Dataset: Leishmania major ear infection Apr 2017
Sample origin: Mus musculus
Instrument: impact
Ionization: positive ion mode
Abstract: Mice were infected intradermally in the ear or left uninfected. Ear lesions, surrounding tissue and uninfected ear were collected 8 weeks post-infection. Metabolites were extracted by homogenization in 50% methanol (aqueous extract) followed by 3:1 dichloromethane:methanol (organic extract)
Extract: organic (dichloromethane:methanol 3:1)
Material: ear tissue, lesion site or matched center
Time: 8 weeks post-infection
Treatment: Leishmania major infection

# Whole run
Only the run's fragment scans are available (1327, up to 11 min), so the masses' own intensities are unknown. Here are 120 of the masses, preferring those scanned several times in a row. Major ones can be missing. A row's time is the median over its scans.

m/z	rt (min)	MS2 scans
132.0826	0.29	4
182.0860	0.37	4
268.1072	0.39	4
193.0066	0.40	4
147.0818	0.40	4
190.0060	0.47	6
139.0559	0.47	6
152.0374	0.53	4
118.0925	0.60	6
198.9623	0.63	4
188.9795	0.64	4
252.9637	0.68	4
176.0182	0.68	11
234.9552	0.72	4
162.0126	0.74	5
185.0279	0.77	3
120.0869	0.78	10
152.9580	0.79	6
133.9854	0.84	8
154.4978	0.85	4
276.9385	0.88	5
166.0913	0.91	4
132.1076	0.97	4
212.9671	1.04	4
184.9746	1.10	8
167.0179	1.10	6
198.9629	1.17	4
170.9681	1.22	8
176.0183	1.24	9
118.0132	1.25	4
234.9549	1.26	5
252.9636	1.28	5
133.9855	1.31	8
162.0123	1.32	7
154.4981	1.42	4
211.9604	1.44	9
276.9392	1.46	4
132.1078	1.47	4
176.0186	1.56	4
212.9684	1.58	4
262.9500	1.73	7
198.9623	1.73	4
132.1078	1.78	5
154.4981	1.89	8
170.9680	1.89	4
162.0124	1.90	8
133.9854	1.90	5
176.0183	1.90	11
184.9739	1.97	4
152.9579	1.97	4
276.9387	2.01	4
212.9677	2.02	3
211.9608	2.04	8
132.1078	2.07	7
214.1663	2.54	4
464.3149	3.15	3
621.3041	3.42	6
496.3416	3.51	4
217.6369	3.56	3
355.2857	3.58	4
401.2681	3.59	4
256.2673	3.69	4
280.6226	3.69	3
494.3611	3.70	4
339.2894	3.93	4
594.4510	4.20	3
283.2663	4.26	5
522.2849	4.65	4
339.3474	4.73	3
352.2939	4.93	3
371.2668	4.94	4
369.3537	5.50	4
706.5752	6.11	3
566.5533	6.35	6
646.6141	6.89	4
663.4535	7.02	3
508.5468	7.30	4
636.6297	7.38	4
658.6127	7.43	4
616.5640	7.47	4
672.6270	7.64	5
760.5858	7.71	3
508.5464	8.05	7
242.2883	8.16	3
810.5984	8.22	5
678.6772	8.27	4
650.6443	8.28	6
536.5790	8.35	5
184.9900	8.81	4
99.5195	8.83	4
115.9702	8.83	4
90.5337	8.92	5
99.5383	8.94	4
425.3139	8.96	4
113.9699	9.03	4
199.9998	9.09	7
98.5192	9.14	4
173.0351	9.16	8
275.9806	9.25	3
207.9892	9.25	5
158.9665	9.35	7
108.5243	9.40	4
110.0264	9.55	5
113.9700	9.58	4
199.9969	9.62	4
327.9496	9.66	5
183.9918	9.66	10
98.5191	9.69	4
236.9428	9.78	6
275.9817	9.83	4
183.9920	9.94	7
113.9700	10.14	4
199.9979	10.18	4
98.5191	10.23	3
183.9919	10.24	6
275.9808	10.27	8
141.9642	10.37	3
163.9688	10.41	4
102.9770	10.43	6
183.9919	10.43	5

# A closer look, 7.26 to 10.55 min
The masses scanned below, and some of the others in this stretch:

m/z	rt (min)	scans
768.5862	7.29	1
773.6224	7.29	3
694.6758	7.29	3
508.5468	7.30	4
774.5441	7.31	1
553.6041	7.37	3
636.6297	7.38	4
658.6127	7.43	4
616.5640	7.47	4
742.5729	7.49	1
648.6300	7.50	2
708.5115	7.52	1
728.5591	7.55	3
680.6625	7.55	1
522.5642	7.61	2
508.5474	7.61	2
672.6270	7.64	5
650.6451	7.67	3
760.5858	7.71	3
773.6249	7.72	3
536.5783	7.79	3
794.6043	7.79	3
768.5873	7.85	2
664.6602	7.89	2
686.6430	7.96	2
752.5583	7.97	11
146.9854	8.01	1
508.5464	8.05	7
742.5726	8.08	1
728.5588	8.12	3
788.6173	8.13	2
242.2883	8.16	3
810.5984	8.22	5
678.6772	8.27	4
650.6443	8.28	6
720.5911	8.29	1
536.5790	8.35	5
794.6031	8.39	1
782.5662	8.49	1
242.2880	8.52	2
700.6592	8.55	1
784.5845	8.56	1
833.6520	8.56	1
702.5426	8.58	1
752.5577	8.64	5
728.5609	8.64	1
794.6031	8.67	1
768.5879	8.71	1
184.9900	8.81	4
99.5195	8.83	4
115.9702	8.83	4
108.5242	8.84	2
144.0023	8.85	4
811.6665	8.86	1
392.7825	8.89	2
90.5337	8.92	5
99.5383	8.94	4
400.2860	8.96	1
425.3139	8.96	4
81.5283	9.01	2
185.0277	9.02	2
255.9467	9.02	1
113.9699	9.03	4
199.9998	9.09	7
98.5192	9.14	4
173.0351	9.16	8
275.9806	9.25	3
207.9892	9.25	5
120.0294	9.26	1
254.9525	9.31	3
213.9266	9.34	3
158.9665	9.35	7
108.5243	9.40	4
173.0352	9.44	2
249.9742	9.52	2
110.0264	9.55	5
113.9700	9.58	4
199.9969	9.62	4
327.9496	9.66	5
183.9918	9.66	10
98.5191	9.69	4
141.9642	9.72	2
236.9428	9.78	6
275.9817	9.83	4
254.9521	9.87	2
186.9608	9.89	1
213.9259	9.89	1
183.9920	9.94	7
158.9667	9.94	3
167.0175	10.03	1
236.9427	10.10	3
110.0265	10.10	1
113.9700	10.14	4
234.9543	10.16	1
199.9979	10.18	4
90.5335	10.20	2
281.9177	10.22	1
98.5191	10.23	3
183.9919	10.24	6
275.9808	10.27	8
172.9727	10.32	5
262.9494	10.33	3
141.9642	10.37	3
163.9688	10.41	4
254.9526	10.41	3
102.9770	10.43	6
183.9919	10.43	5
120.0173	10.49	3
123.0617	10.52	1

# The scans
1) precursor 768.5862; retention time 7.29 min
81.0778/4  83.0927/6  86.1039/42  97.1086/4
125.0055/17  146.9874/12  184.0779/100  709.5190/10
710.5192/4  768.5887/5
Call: Likely the lipid PC O-36:4 (C44H82NO7P, [M+H]+).
Peak assignments:
m/z 184.0779 C12H10NO+
m/z 709.5190 C41H74O7P+ (loss of C3H9N)
m/z 710.5192 C40H73NO7P+ (loss of C4H10)
m/z 768.5887 precursor

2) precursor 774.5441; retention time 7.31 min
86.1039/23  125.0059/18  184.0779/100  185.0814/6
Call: Ion formula probably C43H78NNaO7P+. This ion alone may not settle the call.
Peak assignments:
m/z 184.0779 C12H10NO+

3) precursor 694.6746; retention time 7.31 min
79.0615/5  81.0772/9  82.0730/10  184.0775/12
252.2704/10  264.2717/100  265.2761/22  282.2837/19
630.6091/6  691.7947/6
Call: Candidate ion formulas, none certain: C44H88NO4+ 0.21. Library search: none.

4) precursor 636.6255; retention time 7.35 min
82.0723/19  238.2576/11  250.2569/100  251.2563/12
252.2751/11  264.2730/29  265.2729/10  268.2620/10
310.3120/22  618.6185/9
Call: The ion is C41H82NO3+. A better scan would help confirm this. Some main peaks are unassigned, so the spectrum may be mixed.

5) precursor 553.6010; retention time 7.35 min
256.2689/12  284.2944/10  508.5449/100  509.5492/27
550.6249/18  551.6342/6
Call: Ion formula probably C36H77N2O+. A better scan would help confirm this.
Chance of each structure for C36H73NO [M+NH4]+:
N-octadecyloctadecanamide, CCCCCCCCCCCCCCCCCCNC(=O)CCCCCCCCCCCCCCCCC: 0.07
CCCCCCCCCCCCCCCCCCCCNC(=O)CCCCCCCCCCCCCCC (in silico): 0.06
not listed: 0.87
Peak assignments:
m/z 284.2944 C18H38NO+
m/z 508.5449 C34H70NO+ (loss of C2H7N)

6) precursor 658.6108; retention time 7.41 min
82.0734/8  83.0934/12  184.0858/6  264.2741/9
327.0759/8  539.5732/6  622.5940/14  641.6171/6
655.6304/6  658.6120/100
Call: Ion formula probably C43H80NO3+. A better scan would help confirm this.

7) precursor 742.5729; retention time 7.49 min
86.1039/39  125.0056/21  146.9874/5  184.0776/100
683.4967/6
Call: Ion C42H81NO7P+, likely [M+H]+ of C42H80NO7P; structure open.
Peak assignments:
m/z 184.0776 C12H10NO+

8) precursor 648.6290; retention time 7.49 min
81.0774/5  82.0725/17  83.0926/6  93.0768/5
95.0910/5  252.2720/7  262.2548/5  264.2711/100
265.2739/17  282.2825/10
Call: The fragments point to ceramide: Cer 18:1;O2/24:1, C42H81NO3, [M+H]+.
Peak assignments:
m/z 252.2720 C17H34N+
m/z 262.2548 C18H32N+
m/z 264.2711 C18H34N+
m/z 282.2825 C18H36NO+

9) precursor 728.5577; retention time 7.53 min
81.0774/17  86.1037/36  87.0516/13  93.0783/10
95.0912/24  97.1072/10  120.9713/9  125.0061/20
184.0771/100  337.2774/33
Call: Ion formula probably C41H79NO7P+.
Peak assignments:
m/z 184.0771 C12H10NO+
m/z 337.2774 C21H37O3+

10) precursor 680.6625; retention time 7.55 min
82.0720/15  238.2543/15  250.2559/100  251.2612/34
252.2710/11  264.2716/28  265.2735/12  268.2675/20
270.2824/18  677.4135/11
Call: Candidate ion formulas, none certain: C42H86N3O3+ 0.49. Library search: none.

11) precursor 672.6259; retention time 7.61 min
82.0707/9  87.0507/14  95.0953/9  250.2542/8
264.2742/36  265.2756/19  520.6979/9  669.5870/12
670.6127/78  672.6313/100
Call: The ion is C42H83NNaO3+. This ion alone may not settle the call.

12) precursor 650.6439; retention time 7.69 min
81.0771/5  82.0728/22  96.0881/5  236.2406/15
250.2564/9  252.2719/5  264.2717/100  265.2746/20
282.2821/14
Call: The fragments point to ceramide: Cer 18:1;O2/24:0, C42H83NO3, [M+H]+.
Peak assignments:
m/z 250.2564 C17H32N+
m/z 252.2719 C17H34N+
m/z 264.2717 C18H34N+
m/z 282.2821 C18H36NO+

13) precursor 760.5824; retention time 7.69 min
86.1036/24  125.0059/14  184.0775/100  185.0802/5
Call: Ion C42H83NO8P+, likely [M+H]+ of C42H82NO8P; structure open. A better scan would help confirm this.
Peak assignments:
m/z 184.0775 C12H10NO+

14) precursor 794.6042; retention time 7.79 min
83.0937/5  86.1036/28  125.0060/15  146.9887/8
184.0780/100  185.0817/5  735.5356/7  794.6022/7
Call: Likely the lipid PC O-38:5 (C46H84NO7P, [M+H]+).
Peak assignments:
m/z 184.0780 C12H10NO+
m/z 735.5356 C43H76O7P+ (loss of C3H9N)
m/z 794.6022 precursor

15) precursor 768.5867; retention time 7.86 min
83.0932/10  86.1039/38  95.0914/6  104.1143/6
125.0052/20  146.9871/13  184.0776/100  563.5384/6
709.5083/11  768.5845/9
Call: Likely the lipid PC O-36:4 (C44H82NO7P, [M+H]+).
Peak assignments:
m/z 184.0776 C12H10NO+

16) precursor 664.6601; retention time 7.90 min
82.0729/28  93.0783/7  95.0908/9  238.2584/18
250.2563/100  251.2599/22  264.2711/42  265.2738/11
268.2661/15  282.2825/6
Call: Lipid: Cer 43:1;O2 (C43H85NO3, [M+H]+). Sum composition; the individual chains are not resolved.
Peak assignments:
m/z 250.2563 C17H32N+
m/z 264.2711 C18H34N+
m/z 268.2661 C17H34NO+
m/z 282.2825 C18H36NO+

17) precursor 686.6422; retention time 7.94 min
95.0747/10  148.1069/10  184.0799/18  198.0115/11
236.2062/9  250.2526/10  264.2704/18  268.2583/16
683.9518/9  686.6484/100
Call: Appears at about the same time as scan 16, and together they fit one molecule, C43H85NO3, as [M+H]+ there and [M+Na]+ here. From this scan alone: Ion formula probably C45H84NO3+. A better scan would help confirm this.

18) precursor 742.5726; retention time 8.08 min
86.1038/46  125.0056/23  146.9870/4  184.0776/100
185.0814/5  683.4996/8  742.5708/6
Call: Ion formula probably C40H82NNaO7P+. This ion alone may not settle the call.
Peak assignments:
m/z 184.0776 C12H10NO+
m/z 683.4996 C37H73NaO7P+ (loss of C3H9N)
m/z 742.5708 precursor

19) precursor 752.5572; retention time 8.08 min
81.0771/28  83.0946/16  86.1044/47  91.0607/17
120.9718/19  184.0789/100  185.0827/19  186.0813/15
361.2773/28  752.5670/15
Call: Ion formula probably C43H79NO7P+.

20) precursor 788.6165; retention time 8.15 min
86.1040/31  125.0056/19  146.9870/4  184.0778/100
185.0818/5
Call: Likely the lipid PC 36:1 (C44H86NO8P, [M+H]+). A better scan would help confirm this.
Peak assignments:
m/z 184.0778 C12H10NO+

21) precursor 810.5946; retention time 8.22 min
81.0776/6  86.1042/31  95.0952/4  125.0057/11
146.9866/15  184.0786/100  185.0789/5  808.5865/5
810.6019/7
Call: Ion formula probably C46H85NO8P+. Some main peaks are unassigned, so the spectrum may be mixed.

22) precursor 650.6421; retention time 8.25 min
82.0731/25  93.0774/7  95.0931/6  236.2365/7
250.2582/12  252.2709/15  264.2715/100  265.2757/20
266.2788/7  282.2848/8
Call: Likely the lipid Cer 42:1;O2 (C42H83NO3, [M+H]+).
Peak assignments:
m/z 236.2365 C16H30N+
m/z 252.2709 C17H34N+
m/z 264.2715 C18H34N+

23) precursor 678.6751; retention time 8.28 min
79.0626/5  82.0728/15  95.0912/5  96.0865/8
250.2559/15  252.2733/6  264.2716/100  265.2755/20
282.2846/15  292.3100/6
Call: Tentatively the lipid Cer 44:1;O2 (C44H87NO3, [M+H]+).
Peak assignments:
m/z 250.2559 C17H32N+
m/z 264.2716 C18H34N+

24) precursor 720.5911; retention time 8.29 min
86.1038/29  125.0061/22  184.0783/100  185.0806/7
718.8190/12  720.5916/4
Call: The ion is C40H83NO7P+. A better scan would help confirm this. Some main peaks are unassigned, so the spectrum may be mixed.

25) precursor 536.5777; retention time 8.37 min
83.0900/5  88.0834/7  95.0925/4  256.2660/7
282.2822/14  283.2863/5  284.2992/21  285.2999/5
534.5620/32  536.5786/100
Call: Ion formula probably C36H74NO+.

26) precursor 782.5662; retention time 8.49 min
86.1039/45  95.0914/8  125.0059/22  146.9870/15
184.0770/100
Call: Lipid PC 36:4 (C44H80NO8P, [M+H]+); chains and positions are not fixed.
Peak assignments:
m/z 184.0770 C12H10NO+

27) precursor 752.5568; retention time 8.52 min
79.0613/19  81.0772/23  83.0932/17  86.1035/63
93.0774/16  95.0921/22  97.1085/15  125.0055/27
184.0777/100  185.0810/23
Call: Ion formula probably C43H79NO7P+.

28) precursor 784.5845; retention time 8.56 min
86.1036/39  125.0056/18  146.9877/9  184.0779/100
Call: Ion C44H83NO8P+, likely [M+H]+ of C44H82NO8P; structure open.
Peak assignments:
m/z 184.0779 C12H10NO+

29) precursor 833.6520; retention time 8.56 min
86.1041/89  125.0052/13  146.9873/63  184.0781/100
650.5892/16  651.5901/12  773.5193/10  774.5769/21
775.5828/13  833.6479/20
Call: Ion formula probably C47H91N2NaO6P+.
Peak assignments:
m/z 184.0781 C12H10NO+
m/z 774.5769 C44H82NNaO6P+ (loss of C3H9N)
m/z 775.5828 C43H81N2NaO6P+ (loss of C4H10)
m/z 833.6479 precursor

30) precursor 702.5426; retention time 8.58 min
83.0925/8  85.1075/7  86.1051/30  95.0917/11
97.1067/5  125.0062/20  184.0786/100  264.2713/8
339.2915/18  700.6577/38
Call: Ion formula probably C39H77NO7P+. Some main peaks are unassigned, so the spectrum may be mixed.

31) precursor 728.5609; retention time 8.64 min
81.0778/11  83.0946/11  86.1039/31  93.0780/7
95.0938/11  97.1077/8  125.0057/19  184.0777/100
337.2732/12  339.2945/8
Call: Ion formula probably C41H79NO7P+.
Peak assignments:
m/z 184.0777 C12H10NO+
m/z 337.2732 C21H37O3+

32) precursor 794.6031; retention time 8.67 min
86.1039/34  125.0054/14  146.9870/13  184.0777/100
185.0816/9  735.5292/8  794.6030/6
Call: Ion C46H85NO7P+, likely [M+H]+ of C46H84NO7P; structure open.
Peak assignments:
m/z 184.0777 C12H10NO+
m/z 794.6030 precursor

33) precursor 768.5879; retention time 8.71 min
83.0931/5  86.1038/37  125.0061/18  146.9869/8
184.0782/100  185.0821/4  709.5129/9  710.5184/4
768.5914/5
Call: Likely the lipid PC O-36:4 (C44H82NO7P, [M+H]+).
Peak assignments:
m/z 184.0782 C12H10NO+
m/z 768.5914 precursor

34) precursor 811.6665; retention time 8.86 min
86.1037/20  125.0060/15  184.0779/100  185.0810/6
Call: Ion C47H92N2O6P+, likely [M+H]+ of C47H91N2O6P; structure open. Class: Sphingolipids.
Peak assignments:
m/z 184.0779 C12H10NO+

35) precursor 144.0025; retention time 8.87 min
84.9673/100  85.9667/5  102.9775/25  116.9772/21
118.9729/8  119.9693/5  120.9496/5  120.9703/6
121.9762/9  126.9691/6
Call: Reads as inorganic or metal-containing ion.

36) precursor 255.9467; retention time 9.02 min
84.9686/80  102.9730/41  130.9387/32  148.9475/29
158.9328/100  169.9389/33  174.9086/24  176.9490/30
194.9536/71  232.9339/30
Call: Reads as inorganic or metal-containing ion. A better scan would help confirm this.

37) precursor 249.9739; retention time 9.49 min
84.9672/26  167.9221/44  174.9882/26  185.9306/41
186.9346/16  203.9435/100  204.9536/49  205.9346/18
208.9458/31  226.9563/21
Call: Neutral losses: CH3NO to 204.9536. Formula: undetermined. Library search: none.

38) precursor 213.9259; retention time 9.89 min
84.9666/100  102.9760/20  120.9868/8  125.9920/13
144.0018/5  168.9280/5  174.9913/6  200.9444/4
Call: Reads as inorganic or metal-containing ion. A better scan would help confirm this.

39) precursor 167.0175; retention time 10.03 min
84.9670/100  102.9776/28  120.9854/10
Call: Reads as inorganic or metal-containing ion.

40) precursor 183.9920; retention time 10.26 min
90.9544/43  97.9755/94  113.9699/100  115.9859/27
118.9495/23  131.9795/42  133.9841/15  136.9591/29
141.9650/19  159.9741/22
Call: Reads as inorganic or metal-containing ion.

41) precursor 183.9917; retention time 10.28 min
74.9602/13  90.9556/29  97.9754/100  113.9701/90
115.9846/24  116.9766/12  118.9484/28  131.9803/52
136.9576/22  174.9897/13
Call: Reads as inorganic or metal-containing ion.

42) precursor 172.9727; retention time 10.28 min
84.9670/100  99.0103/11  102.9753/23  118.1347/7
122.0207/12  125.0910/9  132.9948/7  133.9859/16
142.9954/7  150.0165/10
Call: Reads as inorganic or metal-containing ion. A better scan would help confirm this.

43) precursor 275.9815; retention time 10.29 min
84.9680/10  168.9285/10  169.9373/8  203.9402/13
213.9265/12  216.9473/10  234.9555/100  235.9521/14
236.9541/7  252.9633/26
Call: Reads as inorganic or metal-containing ion. A better scan would help confirm this.

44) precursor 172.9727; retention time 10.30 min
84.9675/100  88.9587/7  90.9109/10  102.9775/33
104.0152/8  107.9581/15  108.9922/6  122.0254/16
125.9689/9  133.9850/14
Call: Reads as inorganic or metal-containing ion. A better scan would help confirm this.

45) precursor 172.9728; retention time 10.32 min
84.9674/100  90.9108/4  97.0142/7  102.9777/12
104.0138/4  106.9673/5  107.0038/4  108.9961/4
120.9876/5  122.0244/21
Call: Reads as inorganic or metal-containing ion. A better scan would help confirm this.

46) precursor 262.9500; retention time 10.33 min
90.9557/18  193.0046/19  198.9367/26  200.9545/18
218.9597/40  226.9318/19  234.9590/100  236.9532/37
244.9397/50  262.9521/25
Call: Ion formula probably C9H5Cl2O5+. Some main peaks are unassigned, so the spectrum may be mixed.

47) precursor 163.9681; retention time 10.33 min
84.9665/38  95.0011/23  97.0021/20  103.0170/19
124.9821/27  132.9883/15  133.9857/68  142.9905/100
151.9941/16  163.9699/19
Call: Formula: undetermined. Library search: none.

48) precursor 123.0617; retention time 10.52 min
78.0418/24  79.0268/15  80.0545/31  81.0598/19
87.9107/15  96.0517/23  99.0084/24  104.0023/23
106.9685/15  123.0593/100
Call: Neutral losses: HCN to 96.0517, CH3NO to 78.0418. Formula: undetermined. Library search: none.

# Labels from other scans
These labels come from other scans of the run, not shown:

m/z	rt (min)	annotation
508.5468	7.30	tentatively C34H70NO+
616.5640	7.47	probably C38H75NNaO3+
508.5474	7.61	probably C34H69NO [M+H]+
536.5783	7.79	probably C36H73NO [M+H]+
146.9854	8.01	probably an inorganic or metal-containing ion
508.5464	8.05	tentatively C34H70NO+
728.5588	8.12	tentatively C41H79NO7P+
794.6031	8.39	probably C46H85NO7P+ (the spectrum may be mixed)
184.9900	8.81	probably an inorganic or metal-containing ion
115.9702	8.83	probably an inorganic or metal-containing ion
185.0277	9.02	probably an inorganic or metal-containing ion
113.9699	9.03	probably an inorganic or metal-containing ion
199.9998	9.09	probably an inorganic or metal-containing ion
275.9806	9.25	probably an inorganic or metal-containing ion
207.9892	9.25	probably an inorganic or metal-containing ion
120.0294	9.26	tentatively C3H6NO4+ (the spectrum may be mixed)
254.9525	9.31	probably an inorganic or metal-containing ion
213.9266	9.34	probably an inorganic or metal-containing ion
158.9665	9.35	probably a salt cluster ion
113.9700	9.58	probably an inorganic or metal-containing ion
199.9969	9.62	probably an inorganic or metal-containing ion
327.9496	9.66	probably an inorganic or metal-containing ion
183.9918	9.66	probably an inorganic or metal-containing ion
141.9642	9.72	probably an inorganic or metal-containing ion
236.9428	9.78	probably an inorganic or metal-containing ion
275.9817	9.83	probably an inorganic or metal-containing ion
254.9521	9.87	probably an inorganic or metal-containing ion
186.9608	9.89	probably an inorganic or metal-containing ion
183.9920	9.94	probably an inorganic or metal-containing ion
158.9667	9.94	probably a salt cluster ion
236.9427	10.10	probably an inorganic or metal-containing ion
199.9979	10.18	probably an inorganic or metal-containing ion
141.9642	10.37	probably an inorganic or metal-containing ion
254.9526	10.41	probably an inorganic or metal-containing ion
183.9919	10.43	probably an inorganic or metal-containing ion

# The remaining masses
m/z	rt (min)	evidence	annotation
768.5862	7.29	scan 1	likely PC O-36:4, C44H82NO7P [M+H]+
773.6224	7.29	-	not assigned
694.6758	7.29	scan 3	not assigned
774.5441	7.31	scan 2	tentatively C43H78NNaO7P+
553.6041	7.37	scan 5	tentatively C36H77N2O+
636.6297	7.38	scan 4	probably C41H82NO3+ (the spectrum may be mixed)
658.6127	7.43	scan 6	tentatively C43H80NO3+
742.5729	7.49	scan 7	probably C42H80NO7P [M+H]+
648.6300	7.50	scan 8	Cer 18:1;O2/24:1, C42H81NO3 [M+H]+
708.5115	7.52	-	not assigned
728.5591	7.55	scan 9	tentatively C41H79NO7P+
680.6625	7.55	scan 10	not assigned
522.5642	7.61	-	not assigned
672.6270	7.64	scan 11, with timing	probably [M+Na]+ of the molecule that gives 650.6451 (Cer 18:1;O2/24:0)
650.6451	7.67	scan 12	Cer 18:1;O2/24:0, C42H83NO3 [M+H]+
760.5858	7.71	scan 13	probably C42H82NO8P [M+H]+
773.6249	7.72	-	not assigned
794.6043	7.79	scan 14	likely PC O-38:5, C46H84NO7P [M+H]+
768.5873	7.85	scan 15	likely PC O-36:4, C44H82NO7P [M+H]+
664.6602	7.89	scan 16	Cer 43:1;O2, C43H85NO3 [M+H]+
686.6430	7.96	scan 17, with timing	tentatively C45H84NO3+, though it may just be [M+Na]+ of the molecule that gives 664.6602 (Cer 43:1;O2)
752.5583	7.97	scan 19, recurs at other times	tentatively C43H79NO7P+ (perhaps background, or a peak's tail)
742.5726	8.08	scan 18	tentatively C40H82NNaO7P+
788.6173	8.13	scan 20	likely PC 36:1, C44H86NO8P [M+H]+
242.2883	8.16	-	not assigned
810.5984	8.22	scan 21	tentatively C46H85NO8P+ (the spectrum may be mixed)
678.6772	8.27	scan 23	tentatively Cer 44:1;O2, C44H87NO3 [M+H]+
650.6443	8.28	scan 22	likely Cer 42:1;O2, C42H83NO3 [M+H]+
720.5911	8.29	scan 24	probably C40H83NO7P+ (the spectrum may be mixed)
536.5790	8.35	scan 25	tentatively C36H74NO+
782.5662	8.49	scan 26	PC 36:4, C44H80NO8P [M+H]+
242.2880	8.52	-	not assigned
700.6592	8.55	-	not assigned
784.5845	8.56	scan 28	probably C44H82NO8P [M+H]+
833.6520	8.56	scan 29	tentatively C47H91N2NaO6P+
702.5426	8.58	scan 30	tentatively C39H77NO7P+ (the spectrum may be mixed)
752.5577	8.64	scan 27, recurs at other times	tentatively C43H79NO7P+ (perhaps background, or a peak's tail)
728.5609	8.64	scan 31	tentatively C41H79NO7P+
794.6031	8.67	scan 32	probably C46H84NO7P [M+H]+
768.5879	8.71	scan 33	likely PC O-36:4, C44H82NO7P [M+H]+
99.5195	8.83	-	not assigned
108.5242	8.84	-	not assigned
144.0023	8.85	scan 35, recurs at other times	probably an inorganic or metal-containing ion (perhaps background, or a peak's tail)
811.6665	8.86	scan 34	probably C47H91N2O6P [M+H]+
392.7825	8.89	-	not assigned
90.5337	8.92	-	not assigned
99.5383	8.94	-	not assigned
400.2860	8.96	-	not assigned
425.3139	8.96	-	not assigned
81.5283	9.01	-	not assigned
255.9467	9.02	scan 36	probably an inorganic or metal-containing ion
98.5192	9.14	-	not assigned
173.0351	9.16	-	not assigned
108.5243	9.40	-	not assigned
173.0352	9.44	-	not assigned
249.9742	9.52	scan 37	not assigned
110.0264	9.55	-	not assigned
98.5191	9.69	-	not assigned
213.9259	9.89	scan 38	probably an inorganic or metal-containing ion
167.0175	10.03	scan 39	probably an inorganic or metal-containing ion
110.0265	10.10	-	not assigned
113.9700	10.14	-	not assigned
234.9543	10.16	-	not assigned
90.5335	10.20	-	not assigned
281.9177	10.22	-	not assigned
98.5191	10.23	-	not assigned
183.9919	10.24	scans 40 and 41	probably an inorganic or metal-containing ion
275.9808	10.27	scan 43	probably an inorganic or metal-containing ion
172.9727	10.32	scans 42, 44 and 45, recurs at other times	probably an inorganic or metal-containing ion (perhaps background, or a peak's tail)
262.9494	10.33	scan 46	tentatively C9H5Cl2O5+ (the spectrum may be mixed)
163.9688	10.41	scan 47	not assigned
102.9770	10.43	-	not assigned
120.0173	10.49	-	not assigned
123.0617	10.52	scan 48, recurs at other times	not assigned (perhaps background, or a peak's tail)

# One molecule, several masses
- At 7.67 min, 2 masses probably come from one molecule, Cer 18:1;O2/24:0 (C42H83NO3): 650.6451 [M+H]+ and 672.6270 [M+Na]+.